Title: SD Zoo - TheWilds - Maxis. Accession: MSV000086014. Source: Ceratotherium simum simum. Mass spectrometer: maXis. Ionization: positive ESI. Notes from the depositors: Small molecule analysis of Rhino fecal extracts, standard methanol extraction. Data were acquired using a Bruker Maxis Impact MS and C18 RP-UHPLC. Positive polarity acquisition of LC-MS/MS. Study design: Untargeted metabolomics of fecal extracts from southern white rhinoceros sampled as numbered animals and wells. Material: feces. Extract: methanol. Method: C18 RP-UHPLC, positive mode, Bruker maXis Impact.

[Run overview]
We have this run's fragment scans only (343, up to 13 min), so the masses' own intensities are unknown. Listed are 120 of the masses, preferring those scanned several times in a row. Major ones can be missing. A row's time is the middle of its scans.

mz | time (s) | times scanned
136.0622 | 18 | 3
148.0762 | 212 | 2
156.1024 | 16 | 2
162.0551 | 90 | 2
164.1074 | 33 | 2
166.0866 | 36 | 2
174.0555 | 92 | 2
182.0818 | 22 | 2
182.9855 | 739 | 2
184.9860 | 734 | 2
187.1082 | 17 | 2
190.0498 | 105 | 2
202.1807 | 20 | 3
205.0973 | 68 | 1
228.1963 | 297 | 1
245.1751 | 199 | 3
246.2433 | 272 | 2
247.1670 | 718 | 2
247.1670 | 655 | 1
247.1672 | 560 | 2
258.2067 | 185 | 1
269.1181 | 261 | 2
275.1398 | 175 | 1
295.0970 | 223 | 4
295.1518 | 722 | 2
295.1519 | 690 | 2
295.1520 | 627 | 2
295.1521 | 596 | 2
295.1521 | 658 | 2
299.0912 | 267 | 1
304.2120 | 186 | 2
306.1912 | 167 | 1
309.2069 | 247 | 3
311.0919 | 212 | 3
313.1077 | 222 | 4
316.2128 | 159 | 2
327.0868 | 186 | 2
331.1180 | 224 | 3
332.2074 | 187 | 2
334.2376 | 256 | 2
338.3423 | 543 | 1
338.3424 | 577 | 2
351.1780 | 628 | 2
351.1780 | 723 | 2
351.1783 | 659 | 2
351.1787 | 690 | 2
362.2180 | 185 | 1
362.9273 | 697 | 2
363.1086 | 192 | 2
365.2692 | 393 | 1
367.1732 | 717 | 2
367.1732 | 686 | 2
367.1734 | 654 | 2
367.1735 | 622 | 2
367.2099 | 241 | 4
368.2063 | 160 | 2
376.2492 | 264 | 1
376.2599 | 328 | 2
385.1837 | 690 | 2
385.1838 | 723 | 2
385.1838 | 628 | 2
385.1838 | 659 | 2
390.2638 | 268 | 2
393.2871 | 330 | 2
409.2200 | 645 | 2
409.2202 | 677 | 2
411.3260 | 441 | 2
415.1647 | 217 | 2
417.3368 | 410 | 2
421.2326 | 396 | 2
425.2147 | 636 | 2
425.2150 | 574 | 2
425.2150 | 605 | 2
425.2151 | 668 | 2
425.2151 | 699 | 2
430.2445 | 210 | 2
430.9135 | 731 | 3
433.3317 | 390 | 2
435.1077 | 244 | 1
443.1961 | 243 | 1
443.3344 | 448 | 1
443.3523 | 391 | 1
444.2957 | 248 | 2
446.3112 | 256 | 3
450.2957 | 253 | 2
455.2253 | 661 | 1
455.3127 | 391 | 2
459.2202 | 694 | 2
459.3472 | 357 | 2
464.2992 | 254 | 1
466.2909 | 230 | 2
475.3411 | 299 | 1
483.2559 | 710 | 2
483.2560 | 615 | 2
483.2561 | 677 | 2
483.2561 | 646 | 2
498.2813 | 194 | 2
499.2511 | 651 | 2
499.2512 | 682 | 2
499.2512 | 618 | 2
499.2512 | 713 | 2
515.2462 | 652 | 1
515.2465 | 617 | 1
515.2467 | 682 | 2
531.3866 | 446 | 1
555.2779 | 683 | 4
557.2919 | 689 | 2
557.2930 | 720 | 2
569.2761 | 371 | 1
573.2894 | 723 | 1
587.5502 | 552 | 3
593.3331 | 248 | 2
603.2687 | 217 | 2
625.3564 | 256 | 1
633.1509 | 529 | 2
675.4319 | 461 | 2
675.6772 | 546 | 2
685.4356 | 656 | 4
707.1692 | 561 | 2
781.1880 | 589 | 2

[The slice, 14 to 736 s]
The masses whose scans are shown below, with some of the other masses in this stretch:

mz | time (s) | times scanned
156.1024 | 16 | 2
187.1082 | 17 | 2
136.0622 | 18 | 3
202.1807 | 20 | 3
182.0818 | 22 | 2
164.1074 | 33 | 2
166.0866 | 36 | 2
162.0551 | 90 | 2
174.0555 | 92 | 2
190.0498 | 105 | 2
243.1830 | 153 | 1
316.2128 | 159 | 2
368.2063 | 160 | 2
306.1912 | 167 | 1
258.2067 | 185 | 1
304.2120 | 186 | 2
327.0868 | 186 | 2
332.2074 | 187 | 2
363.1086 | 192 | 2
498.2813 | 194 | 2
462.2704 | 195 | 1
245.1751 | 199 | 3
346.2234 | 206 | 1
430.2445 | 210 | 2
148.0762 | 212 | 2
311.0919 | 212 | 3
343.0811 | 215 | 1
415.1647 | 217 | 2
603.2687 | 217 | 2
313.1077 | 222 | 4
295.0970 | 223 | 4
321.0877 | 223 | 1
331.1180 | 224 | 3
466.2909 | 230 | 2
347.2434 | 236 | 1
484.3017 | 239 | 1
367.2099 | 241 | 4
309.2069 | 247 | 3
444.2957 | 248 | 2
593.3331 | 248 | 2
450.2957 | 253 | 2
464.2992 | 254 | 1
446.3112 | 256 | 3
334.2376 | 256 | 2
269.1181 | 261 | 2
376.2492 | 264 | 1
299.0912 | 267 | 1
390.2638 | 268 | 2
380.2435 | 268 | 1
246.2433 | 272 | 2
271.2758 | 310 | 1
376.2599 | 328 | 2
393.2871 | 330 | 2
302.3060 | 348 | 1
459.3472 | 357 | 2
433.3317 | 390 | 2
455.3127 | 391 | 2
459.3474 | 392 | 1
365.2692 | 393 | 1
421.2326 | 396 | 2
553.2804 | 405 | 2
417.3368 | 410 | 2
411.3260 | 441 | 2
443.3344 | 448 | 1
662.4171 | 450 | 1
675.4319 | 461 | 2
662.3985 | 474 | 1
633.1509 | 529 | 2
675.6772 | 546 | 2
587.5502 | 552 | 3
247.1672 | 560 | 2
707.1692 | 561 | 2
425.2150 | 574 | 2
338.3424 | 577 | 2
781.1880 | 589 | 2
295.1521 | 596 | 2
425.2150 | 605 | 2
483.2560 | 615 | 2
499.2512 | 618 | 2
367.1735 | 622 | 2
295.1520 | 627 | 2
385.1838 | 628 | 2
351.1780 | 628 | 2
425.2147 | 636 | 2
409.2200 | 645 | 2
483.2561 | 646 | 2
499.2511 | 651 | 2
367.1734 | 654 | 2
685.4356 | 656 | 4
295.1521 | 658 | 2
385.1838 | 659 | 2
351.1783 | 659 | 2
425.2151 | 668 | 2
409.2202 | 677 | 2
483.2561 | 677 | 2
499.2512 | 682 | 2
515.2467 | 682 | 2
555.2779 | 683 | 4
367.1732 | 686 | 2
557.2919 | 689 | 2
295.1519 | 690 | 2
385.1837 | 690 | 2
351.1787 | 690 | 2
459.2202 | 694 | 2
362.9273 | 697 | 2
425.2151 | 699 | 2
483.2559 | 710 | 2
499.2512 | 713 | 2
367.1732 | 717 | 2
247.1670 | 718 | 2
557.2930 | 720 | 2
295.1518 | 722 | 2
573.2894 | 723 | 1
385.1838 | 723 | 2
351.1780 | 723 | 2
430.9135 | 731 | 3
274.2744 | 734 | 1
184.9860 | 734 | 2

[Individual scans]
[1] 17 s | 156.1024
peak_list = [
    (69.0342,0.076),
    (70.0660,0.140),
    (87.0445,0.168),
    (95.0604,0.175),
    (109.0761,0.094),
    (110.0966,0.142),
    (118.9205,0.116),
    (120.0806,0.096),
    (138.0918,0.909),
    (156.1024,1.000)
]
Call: C8H14NO2+; most likely C8H13NO2 as [M+H]+. No structure assigned. (p = 0.99).
Annotated peaks:
69.0342 C4H5O+ loss of C4H9NO
70.0660 C4H8N+ loss of C4H6O2
87.0445 C4H7O2+ loss of C4H7N
110.0966 C7H12N+ loss of CH2O2
120.0806 C8H10N+ loss of 2 H2O
138.0918 C8H12NO+ loss of H2O
156.1024 C8H14NO2+ precursor
Possible structures for C8H13NO2 [M+H]+ (probability):
Laburninic acid, O=C(O)C1CCN2CCCC12 (0.32)
not listed (0.68)

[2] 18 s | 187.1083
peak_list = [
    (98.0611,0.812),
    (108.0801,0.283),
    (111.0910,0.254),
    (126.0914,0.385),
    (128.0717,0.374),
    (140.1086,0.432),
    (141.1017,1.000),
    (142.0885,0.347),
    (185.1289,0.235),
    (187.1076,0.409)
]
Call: The ion is C8H15N2O3+. (p = 0.98).
Annotated peaks:
98.0611 C5H8NO+ loss of C3H7NO2
108.0801 C7H10N+ loss of CH5NO3
111.0910 C6H11N2+ loss of C2H4O3
126.0914 C7H12NO+ loss of CH3NO2
128.0717 C6H10NO2+ loss of C2H5NO
141.1017 C7H13N2O+ loss of CH2O2
187.1076 C8H15N2O3+ precursor

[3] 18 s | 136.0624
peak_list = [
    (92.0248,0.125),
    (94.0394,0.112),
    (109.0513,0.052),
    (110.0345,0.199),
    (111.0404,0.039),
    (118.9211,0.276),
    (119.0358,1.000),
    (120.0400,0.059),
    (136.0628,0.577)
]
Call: The ion is C5H6N5+. (p = 1.00). Likely class: Imidazopyrimidines.
Annotated peaks:
92.0248 C4H2N3+ loss of CH4N2
94.0394 C4H4N3+ loss of CH2N2
109.0513 C4H5N4+ loss of HCN
119.0358 C5H3N4+ loss of NH3
136.0628 C5H6N5+ precursor

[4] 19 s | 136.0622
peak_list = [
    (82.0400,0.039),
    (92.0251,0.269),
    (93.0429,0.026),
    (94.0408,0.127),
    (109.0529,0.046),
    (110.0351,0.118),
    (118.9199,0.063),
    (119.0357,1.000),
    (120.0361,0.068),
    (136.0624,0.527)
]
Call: Level 2: Adenine | C5H5N5 | [M+H]+ | Nc1ncnc2[nH]cnc12. Class: Organoheterocyclic compounds > Imidazopyrimidines.
Annotated peaks:
82.0400 C3H4N3+ loss of C2H2N2
92.0251 C4H2N3+ loss of CH4N2
94.0408 C4H4N3+ loss of CH2N2
119.0357 C5H3N4+ loss of NH3
136.0624 C5H6N5+ precursor

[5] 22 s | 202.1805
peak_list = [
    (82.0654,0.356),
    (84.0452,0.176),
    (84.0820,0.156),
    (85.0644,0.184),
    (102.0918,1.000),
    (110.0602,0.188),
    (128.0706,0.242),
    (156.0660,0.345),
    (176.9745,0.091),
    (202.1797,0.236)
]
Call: The ion is C11H24NO2+. (p = 0.99).
Annotated peaks:
82.0654 C5H8N+
84.0452 C4H6NO+
84.0820 C5H10N+
85.0644 C5H9O+
102.0918 C5H12NO+
202.1797 C11H24NO2+ precursor

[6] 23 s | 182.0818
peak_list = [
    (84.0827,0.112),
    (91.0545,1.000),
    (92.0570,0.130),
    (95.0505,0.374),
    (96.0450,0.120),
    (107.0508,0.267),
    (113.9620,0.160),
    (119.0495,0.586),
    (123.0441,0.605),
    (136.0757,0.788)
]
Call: Formula C9H11NO3, ion [M+H]+. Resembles Tyrosine (NC(Cc1ccc(O)cc1)C(=O)O) but not peak for peak; possibly an isomer. Class: Carboxylic acids and derivatives.
Annotated peaks:
91.0545 C7H7+ loss of C2H5NO3
95.0505 C6H7O+ loss of C3H5NO2
119.0495 C8H7O+ loss of CH5NO2
136.0757 C8H10NO+ loss of CH2O2

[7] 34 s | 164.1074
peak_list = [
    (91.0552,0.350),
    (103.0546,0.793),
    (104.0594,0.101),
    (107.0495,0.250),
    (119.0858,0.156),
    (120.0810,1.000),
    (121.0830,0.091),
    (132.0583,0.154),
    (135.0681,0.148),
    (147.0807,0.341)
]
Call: C10H14NO+; most likely C10H13NO as [M+H]+. No structure assigned. (p = 0.85).
Annotated peaks:
91.0552 C7H7+ loss of C3H7NO
103.0546 C8H7+ loss of C2H7NO
107.0495 C7H7O+ loss of C3H7N
119.0858 C9H11+ loss of CH3NO
120.0810 C8H10N+ loss of C2H4O
132.0583 C9H8O+•
135.0681 C8H9NO+•
147.0807 C10H11O+ loss of NH3

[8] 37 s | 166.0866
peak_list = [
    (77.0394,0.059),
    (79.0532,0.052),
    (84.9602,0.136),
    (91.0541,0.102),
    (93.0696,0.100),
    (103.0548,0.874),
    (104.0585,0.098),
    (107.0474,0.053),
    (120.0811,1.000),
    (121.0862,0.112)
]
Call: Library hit: Phenylalanine; C9H11NO2; [M+H]+; NC(Cc1ccccc1)C(=O)O. Belongs to Organic acids and derivatives > Carboxylic acids and derivatives.
Annotated peaks:
91.0541 C7H7+ benzyl/tropylium
93.0696 C7H9+ (*Cc1ccccc1)
103.0548 C8H7+ loss of CH5NO2
120.0811 C8H10N+ phenylalanine immonium

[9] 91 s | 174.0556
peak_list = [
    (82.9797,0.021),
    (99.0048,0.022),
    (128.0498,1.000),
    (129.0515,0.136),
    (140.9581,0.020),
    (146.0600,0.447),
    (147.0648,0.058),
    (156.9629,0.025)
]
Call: The ion is C10H8NO2+. (p = 1.00). Likely class: Indoles and derivatives.
Annotated peaks:
128.0498 C9H6N+ loss of CH2O2
146.0600 C9H8NO+ loss of CO

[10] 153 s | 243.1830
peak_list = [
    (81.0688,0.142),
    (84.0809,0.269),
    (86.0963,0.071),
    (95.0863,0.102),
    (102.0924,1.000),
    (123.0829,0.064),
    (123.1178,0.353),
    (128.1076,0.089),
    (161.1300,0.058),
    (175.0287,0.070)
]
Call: Small ions: 123.1178 C9H15+, 102.0924 C5H12NO+, 95.0863 C7H11+, 86.0963 C5H12N+, 84.0809 C5H10N+. No formula scored well. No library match.

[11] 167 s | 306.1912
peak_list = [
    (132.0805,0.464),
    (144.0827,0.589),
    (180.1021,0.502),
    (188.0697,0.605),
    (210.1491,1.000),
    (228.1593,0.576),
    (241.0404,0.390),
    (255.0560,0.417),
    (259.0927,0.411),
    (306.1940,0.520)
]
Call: The ion is C14H28NO6+. A better scan would help confirm this.

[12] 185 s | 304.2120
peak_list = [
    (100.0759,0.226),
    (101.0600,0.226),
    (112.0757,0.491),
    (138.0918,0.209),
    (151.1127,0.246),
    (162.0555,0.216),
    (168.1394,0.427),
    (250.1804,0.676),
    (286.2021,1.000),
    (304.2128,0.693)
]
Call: C15H30NO5+; most likely C15H29NO5 as [M+H]+. No structure assigned. (p = 0.99). Likely class: Fatty Acyls.
Annotated peaks:
100.0759 C5H10NO+
101.0600 C5H9O2+
112.0757 C6H10NO+
138.0918 C8H12NO+
151.1127 C10H15O+
168.1394 C10H18NO+
250.1804 C15H24NO2+ loss of 3 H2O
286.2021 C15H28NO4+ loss of H2O
304.2128 C15H30NO5+ precursor
Possible structures for C15H29NO5 [M+H]+ (probability):
O=C(O)CCCCCCCC(O)CNCCCCC(=O)O (in silico) (0.11)
not listed (0.89)

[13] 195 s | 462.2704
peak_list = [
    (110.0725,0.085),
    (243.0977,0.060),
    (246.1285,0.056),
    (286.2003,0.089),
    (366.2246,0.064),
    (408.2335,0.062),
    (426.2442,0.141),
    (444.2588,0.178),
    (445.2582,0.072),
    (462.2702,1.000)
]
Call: Precursor loses H2O to 444.2588. No formula scored well. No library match.

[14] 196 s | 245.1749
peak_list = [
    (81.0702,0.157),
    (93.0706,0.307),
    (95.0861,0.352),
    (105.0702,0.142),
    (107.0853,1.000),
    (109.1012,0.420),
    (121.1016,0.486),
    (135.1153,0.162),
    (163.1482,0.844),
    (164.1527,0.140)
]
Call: C13H25O4+; most likely C13H24O4 as [M+H]+. No structure assigned. (p = 0.93).
Annotated peaks:
81.0702 C6H9+
93.0706 C7H9+
95.0861 C7H11+
105.0702 C8H9+
107.0853 C8H11+
109.1012 C8H13+
121.1016 C9H13+
163.1482 C12H19+

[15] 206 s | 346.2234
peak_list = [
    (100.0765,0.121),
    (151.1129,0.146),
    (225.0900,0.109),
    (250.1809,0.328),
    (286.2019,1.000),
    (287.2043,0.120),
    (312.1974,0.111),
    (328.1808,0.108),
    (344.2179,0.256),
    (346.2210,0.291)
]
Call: C17H32NO6+; most likely C17H31NO6 as [M+H]+. No structure assigned. A better scan would help confirm this. (p = 0.78).
Annotated peaks:
100.0765 C5H10NO+
151.1129 C10H15O+
250.1809 C15H24NO2+
286.2019 C15H28NO4+ loss of C2H4O2

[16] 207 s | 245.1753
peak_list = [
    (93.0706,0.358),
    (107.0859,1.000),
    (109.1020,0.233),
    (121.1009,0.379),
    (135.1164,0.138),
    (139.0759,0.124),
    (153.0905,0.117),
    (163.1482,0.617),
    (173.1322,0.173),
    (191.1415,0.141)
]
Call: C13H25O4+; most likely C13H24O4 as [M+H]+. No structure assigned. (p = 0.94). Likely class: Prenol lipids.
Annotated peaks:
93.0706 C7H9+
107.0859 C8H11+
109.1020 C8H13+
121.1009 C9H13+
135.1164 C10H15+
163.1482 C12H19+
173.1322 C13H17+

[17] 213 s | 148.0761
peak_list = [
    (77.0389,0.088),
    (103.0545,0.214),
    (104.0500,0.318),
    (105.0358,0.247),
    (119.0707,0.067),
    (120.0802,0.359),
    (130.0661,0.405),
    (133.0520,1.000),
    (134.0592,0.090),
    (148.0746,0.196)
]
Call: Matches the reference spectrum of 3-methyl-2-oxindole. Formula C9H9NO, ion [M+H]+, structure c1cccc2c1C(C)C(=O)N2. The isomer Cc1c(O)[nH]c2ccccc12 fits about as well. Class: Indoles and derivatives.
Annotated peaks:
77.0389 C6H5+ loss of C3H5NO
103.0545 C8H7+ loss of CH3NO
104.0500 C7H6N+ loss of C2H4O
120.0802 C8H10N+ loss of CO
130.0661 C9H8N+ loss of H2O
133.0520 C8H7NO+•
148.0746 C9H10NO+ precursor

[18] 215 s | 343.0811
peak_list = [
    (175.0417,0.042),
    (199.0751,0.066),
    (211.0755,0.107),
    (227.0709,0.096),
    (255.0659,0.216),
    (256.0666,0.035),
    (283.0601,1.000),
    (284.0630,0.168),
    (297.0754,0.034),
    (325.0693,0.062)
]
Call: C18H15O7+; most likely C18H14O7 as [M+H]+. No structure assigned. (p = 0.73).
Annotated peaks:
199.0751 C13H11O2+
211.0755 C14H11O2+
227.0709 C14H11O3+
255.0659 C15H11O4+ loss of C3H4O3
283.0601 C16H11O5+ loss of C2H4O2

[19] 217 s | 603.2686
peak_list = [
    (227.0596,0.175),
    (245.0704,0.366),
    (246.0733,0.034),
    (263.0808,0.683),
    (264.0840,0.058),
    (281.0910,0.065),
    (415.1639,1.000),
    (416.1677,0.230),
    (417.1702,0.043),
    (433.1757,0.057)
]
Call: Formula candidates: C32H40N2NaO8+ 0.10. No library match.

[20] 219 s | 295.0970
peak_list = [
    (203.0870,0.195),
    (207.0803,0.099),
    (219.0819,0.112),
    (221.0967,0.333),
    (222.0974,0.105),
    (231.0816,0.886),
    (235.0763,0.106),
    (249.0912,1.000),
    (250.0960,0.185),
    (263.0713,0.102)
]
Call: The ion is C18H15O4+. (p = 1.00).
Annotated peaks:
203.0870 C16H11+ loss of C2H4O4
207.0803 C15H11O+ loss of C3H4O3
219.0819 C16H11O+ loss of C2H4O3
221.0967 C16H13O+ loss of C2H2O3
231.0816 C17H11O+ loss of CH2O2 + H2O
235.0763 C16H11O2+ loss of C2H4O2
249.0912 C17H13O2+ loss of CH2O2
263.0713 C17H11O3+ loss of CH4O

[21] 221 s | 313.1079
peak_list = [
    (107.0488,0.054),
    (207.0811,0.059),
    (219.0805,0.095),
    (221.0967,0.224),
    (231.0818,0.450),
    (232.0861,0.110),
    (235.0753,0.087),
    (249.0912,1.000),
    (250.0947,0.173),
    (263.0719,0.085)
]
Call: C18H17O5+; most likely C18H16O5 as [M+H]+. No structure assigned. (p = 0.96).
Annotated peaks:
107.0488 C7H7O+
207.0811 C15H11O+
219.0805 C16H11O+ loss of C2H6O4
221.0967 C16H13O+ loss of C2H4O4
231.0818 C17H11O+
235.0753 C16H11O2+ loss of C2H6O3
249.0912 C17H13O2+ loss of CH2O2 + H2O
263.0719 C17H11O3+

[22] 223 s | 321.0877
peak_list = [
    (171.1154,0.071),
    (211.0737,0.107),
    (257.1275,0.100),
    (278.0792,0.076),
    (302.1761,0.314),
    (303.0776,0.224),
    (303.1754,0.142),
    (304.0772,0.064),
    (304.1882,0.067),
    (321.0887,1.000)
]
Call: The ion is C18H13N2O4+. A better scan would help confirm this.

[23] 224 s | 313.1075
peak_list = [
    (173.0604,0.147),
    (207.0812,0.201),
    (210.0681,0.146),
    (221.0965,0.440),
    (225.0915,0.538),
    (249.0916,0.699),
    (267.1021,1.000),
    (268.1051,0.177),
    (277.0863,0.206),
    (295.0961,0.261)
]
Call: C18H17O5+; most likely C18H16O5 as [M+H]+. No structure assigned. (p = 0.90).
Annotated peaks:
173.0604 C11H9O2+
207.0812 C15H11O+
210.0681 C14H10O2+•
221.0965 C16H13O+ loss of C2H4O4
225.0915 C15H13O2+ loss of C3H4O3
249.0916 C17H13O2+ loss of CH2O2 + H2O
267.1021 C17H15O3+ loss of CH2O2
277.0863 C18H13O3+ loss of 2 H2O
295.0961 C18H15O4+ loss of H2O

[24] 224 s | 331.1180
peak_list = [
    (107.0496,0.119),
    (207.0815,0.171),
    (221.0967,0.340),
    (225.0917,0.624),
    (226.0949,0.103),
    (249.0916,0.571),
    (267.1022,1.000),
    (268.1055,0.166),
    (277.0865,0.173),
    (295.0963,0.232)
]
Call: C18H19O6+; most likely C18H18O6 as [M+H]+. No structure assigned. (p = 1.00).
Annotated peaks:
107.0496 C7H7O+
207.0815 C15H11O+
221.0967 C16H13O+
225.0917 C15H13O2+
249.0916 C17H13O2+
267.1022 C17H15O3+ loss of CH2O2 + H2O
277.0865 C18H13O3+ loss of 3 H2O
295.0963 C18H15O4+ loss of 2 H2O

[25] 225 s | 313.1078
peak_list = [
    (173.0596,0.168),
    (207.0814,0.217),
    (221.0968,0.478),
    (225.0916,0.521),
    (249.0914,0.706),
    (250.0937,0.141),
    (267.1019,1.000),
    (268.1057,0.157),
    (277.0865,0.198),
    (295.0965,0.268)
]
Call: Appears at about the same time as scan 24, and together they fit one molecule, C18H18O6, as [M+H]+ there and [M+H-H2O]+ here. That would make the ion C18H17O5+.
Annotated peaks:
173.0596 C11H9O2+
207.0814 C15H11O+
221.0968 C16H13O+ loss of C2H4O4
225.0916 C15H13O2+ loss of C3H4O3
249.0914 C17H13O2+ loss of CH2O2 + H2O
267.1019 C17H15O3+ loss of CH2O2
277.0865 C18H13O3+ loss of 2 H2O
295.0965 C18H15O4+ loss of H2O

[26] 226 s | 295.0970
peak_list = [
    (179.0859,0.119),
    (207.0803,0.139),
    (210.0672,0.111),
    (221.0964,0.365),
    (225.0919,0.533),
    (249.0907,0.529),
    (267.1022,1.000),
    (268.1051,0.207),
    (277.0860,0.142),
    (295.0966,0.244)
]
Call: Elutes with scan 21, and together they fit one molecule, C18H16O5, as [M+H]+ there and [M+H-H2O]+ here. That would make the ion C18H15O4+.
Annotated peaks:
179.0859 C14H11+
207.0803 C15H11O+ loss of C3H4O3
210.0672 C14H10O2+•
221.0964 C16H13O+ loss of C2H2O3
225.0919 C15H13O2+ loss of C3H2O2
249.0907 C17H13O2+ loss of CH2O2
267.1022 C17H15O3+ loss of CO
277.0860 C18H13O3+ loss of H2O
295.0966 C18H15O4+ precursor

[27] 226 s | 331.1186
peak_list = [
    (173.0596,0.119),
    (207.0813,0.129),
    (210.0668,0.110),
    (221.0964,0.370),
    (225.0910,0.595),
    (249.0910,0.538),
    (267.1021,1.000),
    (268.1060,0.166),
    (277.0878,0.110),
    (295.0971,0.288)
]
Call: C18H19O6+; most likely C18H18O6 as [M+H]+. No structure assigned. (p = 1.00).
Annotated peaks:
173.0596 C11H9O2+
207.0813 C15H11O+
210.0668 C14H10O2+•
221.0964 C16H13O+
225.0910 C15H13O2+
249.0910 C17H13O2+
267.1021 C17H15O3+ loss of CH2O2 + H2O
277.0878 C18H13O3+ loss of 3 H2O
295.0971 C18H15O4+ loss of 2 H2O

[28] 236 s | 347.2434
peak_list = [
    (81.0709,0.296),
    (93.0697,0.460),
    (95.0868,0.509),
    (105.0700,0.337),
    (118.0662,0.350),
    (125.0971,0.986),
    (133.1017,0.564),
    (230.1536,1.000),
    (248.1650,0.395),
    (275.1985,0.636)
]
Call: C18H35O6+; most likely C18H34O6 as [M+H]+. No structure assigned. (p = 0.82). Likely class: Fatty Acyls. A better scan would help confirm this.
Annotated peaks:
81.0709 C6H9+
93.0697 C7H9+
95.0868 C7H11+
105.0700 C8H9+
125.0971 C8H13O+
133.1017 C10H13+

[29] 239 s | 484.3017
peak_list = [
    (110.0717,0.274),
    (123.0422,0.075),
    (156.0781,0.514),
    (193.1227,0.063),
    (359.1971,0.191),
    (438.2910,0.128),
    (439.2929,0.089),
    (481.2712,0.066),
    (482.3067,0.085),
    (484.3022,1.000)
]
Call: Formula candidates: C24H42N3O7+ 0.34. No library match.

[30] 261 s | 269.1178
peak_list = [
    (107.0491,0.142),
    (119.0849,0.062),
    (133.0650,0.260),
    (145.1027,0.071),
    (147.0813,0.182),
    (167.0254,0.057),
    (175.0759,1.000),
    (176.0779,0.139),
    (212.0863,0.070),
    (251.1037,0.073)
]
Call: The ion is C17H17O3+. (p = 1.00).
Annotated peaks:
107.0491 C7H7O+
119.0849 C9H11+
133.0650 C9H9O+
145.1027 C11H13+
147.0813 C10H11O+
175.0759 C11H11O2+ loss of C6H6O

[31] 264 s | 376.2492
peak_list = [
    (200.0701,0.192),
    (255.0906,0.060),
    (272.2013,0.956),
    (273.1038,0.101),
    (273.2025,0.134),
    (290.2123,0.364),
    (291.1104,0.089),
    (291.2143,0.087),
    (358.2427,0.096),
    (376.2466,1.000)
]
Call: The ion is C22H34NO4+. A better scan would help confirm this. (p = 0.92).
Annotated peaks:
200.0701 C12H10NO2+
272.2013 C18H26NO+
290.2123 C18H28NO2+ loss of C4H6O2
376.2466 C22H34NO4+ precursor
Possible structures for C22H30O4 [M+NH4]+ (probability):
Canrenoic acid, CC12CCC(=O)C=C1C=CC1C2CCC2(C)C1CCC2(O)CCC(=O)O (0.21)
4'-oxomacrophorin A, C=C1CCC2C(C)(C)CCCC2(C)C1CC12OC1C(=O)C(CO)=CC2=O (0.05)
not listed (0.74)

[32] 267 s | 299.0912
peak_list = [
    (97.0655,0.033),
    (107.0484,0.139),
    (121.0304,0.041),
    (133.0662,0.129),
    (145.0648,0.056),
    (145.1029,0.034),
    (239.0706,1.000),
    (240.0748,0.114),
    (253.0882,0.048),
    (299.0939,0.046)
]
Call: C17H15O5+; most likely C17H14O5 as [M+H]+. No structure assigned. (p = 0.77).
Annotated peaks:
107.0484 C7H7O+
133.0662 C9H9O+
145.0648 C10H9O+
239.0706 C15H11O3+ loss of C2H4O2
253.0882 C16H13O3+ loss of CH2O2
299.0939 C17H15O5+ precursor

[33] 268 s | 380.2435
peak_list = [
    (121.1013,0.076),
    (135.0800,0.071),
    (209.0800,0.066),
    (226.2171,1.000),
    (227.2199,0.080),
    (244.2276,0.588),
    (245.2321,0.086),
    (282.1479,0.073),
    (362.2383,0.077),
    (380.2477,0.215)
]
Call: Tentative composition C21H34NO5+. (p = 0.79).
Annotated peaks:
121.1013 C9H13+
135.0800 C9H11O+
226.2171 C14H28NO+
244.2276 C14H30NO2+
380.2477 C21H34NO5+ precursor

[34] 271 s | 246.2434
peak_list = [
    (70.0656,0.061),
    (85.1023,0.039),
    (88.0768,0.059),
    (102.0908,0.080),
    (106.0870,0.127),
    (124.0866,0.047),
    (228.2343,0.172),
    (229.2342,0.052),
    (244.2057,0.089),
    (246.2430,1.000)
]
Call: The ion is C14H32NO2+. (p = 1.00).
Annotated peaks:
85.1023 C6H13+
228.2343 C14H30NO+ loss of H2O
246.2430 C14H32NO2+ precursor

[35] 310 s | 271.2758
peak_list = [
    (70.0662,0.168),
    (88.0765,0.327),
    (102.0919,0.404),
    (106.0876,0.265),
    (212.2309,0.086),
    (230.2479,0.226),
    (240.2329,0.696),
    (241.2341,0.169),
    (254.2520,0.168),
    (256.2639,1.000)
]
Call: Tentative composition C16H35N2O+. A better scan would help confirm this. (p = 0.63).
Annotated peaks:
70.0662 C4H8N+
88.0765 C4H10NO+
102.0919 C5H12NO+
230.2479 C14H32NO+ loss of C2H3N
240.2329 C15H30NO+ loss of CH5N

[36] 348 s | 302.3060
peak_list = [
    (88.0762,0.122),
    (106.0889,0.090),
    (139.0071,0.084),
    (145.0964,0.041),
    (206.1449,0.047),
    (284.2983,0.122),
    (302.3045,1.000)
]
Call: The ion is C18H40NO2+. A better scan would help confirm this.

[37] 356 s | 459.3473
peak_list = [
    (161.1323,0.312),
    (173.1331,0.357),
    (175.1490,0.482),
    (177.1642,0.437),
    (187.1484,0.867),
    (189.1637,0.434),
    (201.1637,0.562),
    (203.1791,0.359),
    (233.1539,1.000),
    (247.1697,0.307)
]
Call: C29H47O4+; most likely C29H46O4 as [M+H]+. No structure assigned. (p = 0.98). Likely class: Prenol lipids.
Annotated peaks:
161.1323 C12H17+
173.1331 C13H17+
175.1490 C13H19+
177.1642 C13H21+
187.1484 C14H19+
189.1637 C14H21+
201.1637 C15H21+
203.1791 C15H23+
233.1539 C15H21O2+
247.1697 C16H23O2+

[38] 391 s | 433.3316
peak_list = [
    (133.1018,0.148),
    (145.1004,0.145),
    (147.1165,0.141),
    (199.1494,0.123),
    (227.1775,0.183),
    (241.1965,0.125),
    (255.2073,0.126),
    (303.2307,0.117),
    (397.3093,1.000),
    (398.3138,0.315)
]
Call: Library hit: trihydroxycholestanoic acid; C27H46O5; [M+H-H2O]+; CC(CCCC(C)C1CCC2C3C(O)CC4CC(O)CCC4(C)C3CC(O)C12C)C(=O)O. (Lipids and lipid-like molecules / Steroids and steroid derivatives).
Annotated peaks:
133.1018 C10H13+
147.1165 C11H15+
199.1494 C15H19+
241.1965 C18H25+
303.2307 C20H31O2+
397.3093 C27H41O2+ loss of 2 H2O

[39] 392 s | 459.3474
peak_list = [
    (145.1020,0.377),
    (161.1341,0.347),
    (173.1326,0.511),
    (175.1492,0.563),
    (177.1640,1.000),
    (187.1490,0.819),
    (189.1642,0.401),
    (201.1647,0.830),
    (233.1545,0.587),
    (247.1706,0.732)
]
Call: C29H47O4+; most likely C29H46O4 as [M+H]+. No structure assigned. (p = 0.99). Likely class: Prenol lipids.
Annotated peaks:
145.1020 C11H13+
161.1341 C12H17+
173.1326 C13H17+
175.1492 C13H19+
177.1640 C13H21+
187.1490 C14H19+
189.1642 C14H21+
201.1647 C15H21+
233.1545 C15H21O2+
247.1706 C16H23O2+

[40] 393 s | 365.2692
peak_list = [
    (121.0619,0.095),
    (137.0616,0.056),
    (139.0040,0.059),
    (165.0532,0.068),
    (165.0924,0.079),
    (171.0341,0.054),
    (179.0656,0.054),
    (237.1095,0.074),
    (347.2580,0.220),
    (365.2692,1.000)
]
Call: Tentative composition C22H37O4+.

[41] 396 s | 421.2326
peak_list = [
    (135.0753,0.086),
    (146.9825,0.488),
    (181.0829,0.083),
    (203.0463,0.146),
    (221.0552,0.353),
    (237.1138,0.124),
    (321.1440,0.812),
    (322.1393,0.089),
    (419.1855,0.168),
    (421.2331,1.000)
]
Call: C18H39NaO7P+; most likely C18H39O7P as [M+Na]+. No structure assigned. (p = 0.96). Likely class: Organic phosphoric acids and derivatives.
Annotated peaks:
146.9825 C2H5NaO4P+
221.0552 C6H15NaO5P+
321.1440 C12H27NaO6P+
421.2331 C18H39NaO7P+ precursor
Possible structures for C18H39O7P [M+Na]+ (probability):
Tri(butoxyethyl)phosphate, CCCCOCCOP(=O)(OCCOCCCC)OCCOCCCC (0.17)
not listed (0.83)

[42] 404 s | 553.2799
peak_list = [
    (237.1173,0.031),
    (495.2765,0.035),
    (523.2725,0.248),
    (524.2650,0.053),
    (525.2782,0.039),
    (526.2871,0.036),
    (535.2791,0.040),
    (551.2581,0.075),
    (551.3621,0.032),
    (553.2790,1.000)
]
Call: Tentative composition C30H42NaO8+. A better scan would help confirm this.

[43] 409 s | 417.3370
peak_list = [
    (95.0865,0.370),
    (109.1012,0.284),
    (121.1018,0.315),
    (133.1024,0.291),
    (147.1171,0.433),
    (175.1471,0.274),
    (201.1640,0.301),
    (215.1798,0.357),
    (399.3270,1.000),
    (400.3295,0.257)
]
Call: The ion is C27H45O3+. (p = 1.00). Likely class: Steroids and steroid derivatives.
Annotated peaks:
95.0865 C7H11+
109.1012 C8H13+
121.1018 C9H13+
133.1024 C10H13+
147.1171 C11H15+
201.1640 C15H21+
215.1798 C16H23+
399.3270 C27H43O2+ loss of H2O

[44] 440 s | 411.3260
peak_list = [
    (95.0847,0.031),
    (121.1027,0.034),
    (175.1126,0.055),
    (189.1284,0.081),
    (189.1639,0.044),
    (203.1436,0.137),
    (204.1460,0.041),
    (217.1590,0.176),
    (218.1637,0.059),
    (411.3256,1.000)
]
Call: The ion is C28H43O2+. (p = 0.91).
Annotated peaks:
95.0847 C7H11+
121.1027 C9H13+
175.1126 C12H15O+
189.1284 C13H17O+
189.1639 C14H21+
203.1436 C14H19O+
217.1590 C15H21O+
411.3256 C28H43O2+ precursor

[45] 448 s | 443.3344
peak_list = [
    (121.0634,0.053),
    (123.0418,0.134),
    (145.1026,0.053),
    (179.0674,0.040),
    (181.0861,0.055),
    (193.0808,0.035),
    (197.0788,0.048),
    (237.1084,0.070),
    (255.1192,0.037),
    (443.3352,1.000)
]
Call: Small ions: 145.1026 C11H13+. No formula scored well. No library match.

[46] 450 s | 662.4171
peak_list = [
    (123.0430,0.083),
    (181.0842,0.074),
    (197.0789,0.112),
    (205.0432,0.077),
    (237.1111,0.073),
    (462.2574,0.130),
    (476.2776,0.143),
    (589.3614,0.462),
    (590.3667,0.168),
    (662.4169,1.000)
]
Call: Formula candidates: C35H62NNaO7P+ 0.10. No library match.

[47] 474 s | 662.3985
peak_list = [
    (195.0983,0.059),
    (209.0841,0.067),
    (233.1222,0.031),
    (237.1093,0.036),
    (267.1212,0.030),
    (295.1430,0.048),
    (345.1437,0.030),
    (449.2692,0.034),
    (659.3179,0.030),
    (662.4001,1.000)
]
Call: Tentatively Enniatin B, CC(C)C1OC(=O)C(C(C)C)N(C)C(=O)C(C(C)C)OC(=O)C(C(C)C)N(C)C(=O)C(C(C)C)OC(=O)C(C(C)C)N(C)C1=O (C33H57N3O9, [M+Na]+). (p = 0.64). Likely class: Peptidomimetics.
Annotated peaks:
195.0983 C6H15N2O5+
209.0841 C14H11NO+•
233.1222 C17H15N+•
449.2692 C24H37N2O6+
662.4001 C33H57N3NaO9+ precursor
Possible structures for C33H57N3O9 [M+Na]+ (probability):
Enniatin B, CC(C)C1OC(=O)C(C(C)C)N(C)C(=O)C(C(C)C)OC(=O)C(C(C)C)N(C)C(=O)C(C(C)C)OC(=O)C(C(C)C)N(C)C1=O (0.64)
not listed (0.36)

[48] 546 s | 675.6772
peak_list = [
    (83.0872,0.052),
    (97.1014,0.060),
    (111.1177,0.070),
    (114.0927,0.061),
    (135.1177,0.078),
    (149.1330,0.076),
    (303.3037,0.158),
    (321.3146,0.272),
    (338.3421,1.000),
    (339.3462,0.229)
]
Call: The ion is C44H87N2O2+. (p = 0.99). Likely class: Fatty Acyls.
Annotated peaks:
97.1014 C7H13+
111.1177 C8H15+
114.0927 C6H12NO+
135.1177 C10H15+
149.1330 C11H17+
321.3146 C22H41O+
338.3421 C22H44NO+

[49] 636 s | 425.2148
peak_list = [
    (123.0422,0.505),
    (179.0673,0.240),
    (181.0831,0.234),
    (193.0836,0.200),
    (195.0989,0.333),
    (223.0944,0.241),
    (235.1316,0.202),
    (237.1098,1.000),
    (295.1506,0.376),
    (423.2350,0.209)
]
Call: C20H34NaO8+; most likely C20H34O8 as [M+Na]+. No structure assigned. (p = 0.91).
Annotated peaks:
179.0673 C8H12NaO3+
181.0831 C8H14NaO3+
193.0836 C9H14NaO3+
195.0989 C9H16NaO3+
223.0944 C10H16NaO4+
235.1316 C12H20NaO3+
237.1098 C11H18NaO4+
295.1506 C14H24NaO5+

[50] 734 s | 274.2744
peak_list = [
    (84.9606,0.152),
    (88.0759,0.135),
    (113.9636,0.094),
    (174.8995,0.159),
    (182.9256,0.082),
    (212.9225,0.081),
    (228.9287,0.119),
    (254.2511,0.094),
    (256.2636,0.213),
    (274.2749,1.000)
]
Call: The ion is C16H36NO2+.

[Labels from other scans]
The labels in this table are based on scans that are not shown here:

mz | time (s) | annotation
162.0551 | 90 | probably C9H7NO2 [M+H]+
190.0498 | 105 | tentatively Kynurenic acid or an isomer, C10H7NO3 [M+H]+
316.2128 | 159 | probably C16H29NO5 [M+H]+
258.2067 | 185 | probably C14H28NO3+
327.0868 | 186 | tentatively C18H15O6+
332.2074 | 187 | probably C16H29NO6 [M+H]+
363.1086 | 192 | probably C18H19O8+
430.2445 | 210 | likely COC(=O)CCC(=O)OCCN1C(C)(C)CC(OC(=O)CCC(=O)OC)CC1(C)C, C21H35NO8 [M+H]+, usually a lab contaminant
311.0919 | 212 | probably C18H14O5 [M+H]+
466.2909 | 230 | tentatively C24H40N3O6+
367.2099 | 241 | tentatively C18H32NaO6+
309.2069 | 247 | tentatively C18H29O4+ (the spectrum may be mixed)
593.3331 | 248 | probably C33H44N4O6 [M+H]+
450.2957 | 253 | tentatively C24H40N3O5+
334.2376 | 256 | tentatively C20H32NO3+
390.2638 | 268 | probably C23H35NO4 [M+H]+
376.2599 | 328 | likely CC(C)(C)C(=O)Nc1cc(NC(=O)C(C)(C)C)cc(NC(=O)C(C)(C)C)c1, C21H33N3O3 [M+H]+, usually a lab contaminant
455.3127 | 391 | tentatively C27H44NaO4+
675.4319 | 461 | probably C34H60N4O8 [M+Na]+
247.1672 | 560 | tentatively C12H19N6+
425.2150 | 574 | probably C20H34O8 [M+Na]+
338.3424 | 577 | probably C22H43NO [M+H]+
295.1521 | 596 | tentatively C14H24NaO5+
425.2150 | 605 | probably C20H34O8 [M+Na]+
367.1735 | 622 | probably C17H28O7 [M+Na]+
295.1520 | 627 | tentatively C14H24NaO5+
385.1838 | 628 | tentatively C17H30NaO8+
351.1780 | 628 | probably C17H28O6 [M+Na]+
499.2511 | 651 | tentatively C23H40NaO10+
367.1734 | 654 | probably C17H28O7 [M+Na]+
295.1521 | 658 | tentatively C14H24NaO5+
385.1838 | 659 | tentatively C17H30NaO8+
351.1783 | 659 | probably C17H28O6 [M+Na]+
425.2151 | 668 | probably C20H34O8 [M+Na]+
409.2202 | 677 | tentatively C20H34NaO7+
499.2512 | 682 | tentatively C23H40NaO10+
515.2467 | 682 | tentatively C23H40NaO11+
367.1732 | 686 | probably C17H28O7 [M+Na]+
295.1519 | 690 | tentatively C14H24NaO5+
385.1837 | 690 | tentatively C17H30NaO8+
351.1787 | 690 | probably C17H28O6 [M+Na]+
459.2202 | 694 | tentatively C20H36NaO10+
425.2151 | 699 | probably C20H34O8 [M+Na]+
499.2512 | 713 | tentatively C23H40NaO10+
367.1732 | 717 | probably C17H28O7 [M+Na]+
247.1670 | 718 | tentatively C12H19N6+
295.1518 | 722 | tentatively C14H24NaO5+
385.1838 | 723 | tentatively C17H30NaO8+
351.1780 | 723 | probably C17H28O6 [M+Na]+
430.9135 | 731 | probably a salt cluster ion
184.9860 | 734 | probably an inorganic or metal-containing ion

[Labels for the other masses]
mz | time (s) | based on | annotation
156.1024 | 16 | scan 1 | probably C8H13NO2 [M+H]+
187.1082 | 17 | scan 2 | C8H15N2O3+
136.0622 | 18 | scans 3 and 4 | putatively Adenine, C5H5N5 [M+H]+
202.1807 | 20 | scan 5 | C11H24NO2+
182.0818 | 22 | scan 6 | tentatively Tyrosine or an isomer, C9H11NO3 [M+H]+
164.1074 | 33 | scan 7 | probably C10H13NO [M+H]+
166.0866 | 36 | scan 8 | putatively Phenylalanine, C9H11NO2 [M+H]+
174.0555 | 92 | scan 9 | C10H8NO2+
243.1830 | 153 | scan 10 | unknown
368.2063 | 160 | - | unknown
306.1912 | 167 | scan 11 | probably C14H28NO6+
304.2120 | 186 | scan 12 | probably C15H29NO5 [M+H]+
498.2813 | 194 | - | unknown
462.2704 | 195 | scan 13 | unknown
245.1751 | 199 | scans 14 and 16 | probably C13H24O4 [M+H]+
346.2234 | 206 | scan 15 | probably C17H31NO6 [M+H]+
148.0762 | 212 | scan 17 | putatively 3-methyl-2-oxindole or an isomer, C9H9NO [M+H]+
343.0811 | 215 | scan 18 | probably C18H14O7 [M+H]+
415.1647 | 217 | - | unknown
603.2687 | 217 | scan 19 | unknown
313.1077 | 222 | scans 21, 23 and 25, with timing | probably [M+H-H2O]+ of the molecule that gives 331.1180 (C18H18O6)
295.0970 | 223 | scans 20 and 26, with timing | probably [M+H-2H2O]+ of the molecule that gives 331.1180 (C18H18O6)
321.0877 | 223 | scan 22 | probably C18H13N2O4+
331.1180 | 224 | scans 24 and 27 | probably C18H18O6 [M+H]+
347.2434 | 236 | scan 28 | probably C18H34O6 [M+H]+
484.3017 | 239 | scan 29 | unknown
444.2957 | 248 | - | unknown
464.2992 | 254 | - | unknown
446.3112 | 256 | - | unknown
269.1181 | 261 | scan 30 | C17H17O3+
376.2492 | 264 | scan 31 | probably C22H34NO4+
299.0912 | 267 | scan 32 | probably C17H14O5 [M+H]+
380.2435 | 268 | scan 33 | tentatively C21H34NO5+
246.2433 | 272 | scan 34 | C14H32NO2+
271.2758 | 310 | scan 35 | tentatively C16H35N2O+
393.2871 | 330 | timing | probably [M+NH4]+ of the molecule that gives 376.2599 (C21H33N3O3), usually a lab contaminant
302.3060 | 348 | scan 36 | probably C18H40NO2+
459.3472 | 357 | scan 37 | probably C29H46O4 [M+H]+
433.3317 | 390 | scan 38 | putatively trihydroxycholestanoic acid, C27H46O5 [M+H-H2O]+
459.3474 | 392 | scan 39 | probably C29H46O4 [M+H]+
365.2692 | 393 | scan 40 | tentatively C22H37O4+
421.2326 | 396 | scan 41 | probably C18H39O7P [M+Na]+
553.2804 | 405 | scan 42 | tentatively C30H42NaO8+
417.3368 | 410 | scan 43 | C27H45O3+
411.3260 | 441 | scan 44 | C28H43O2+
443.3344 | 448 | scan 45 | unknown
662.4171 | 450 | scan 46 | unknown
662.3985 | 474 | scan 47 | tentatively Enniatin B, C33H57N3O9 [M+Na]+
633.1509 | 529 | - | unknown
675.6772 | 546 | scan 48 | C44H87N2O2+
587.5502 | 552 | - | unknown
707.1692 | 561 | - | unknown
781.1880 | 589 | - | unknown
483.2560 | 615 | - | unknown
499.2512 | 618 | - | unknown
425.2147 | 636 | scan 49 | probably C20H34O8 [M+Na]+
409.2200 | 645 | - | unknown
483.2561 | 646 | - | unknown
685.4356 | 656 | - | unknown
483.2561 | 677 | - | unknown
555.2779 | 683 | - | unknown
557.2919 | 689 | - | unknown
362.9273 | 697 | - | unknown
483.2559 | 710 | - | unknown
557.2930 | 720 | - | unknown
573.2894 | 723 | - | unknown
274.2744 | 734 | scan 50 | probably C16H36NO2+

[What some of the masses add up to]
- At 224 s, 3 masses probably come from one molecule, C18H18O6: 331.1180 [M+H]+, 313.1077 [M+H-H2O]+ and 295.0970 [M+H-2H2O]+.
- At 328 s, 2 masses probably come from one molecule, likely CC(C)(C)C(=O)Nc1cc(NC(=O)C(C)(C)C)cc(NC(=O)C(C)(C)C)c1 (C21H33N3O3), usually a lab contaminant: 376.2599 [M+H]+ and 393.2871 [M+NH4]+.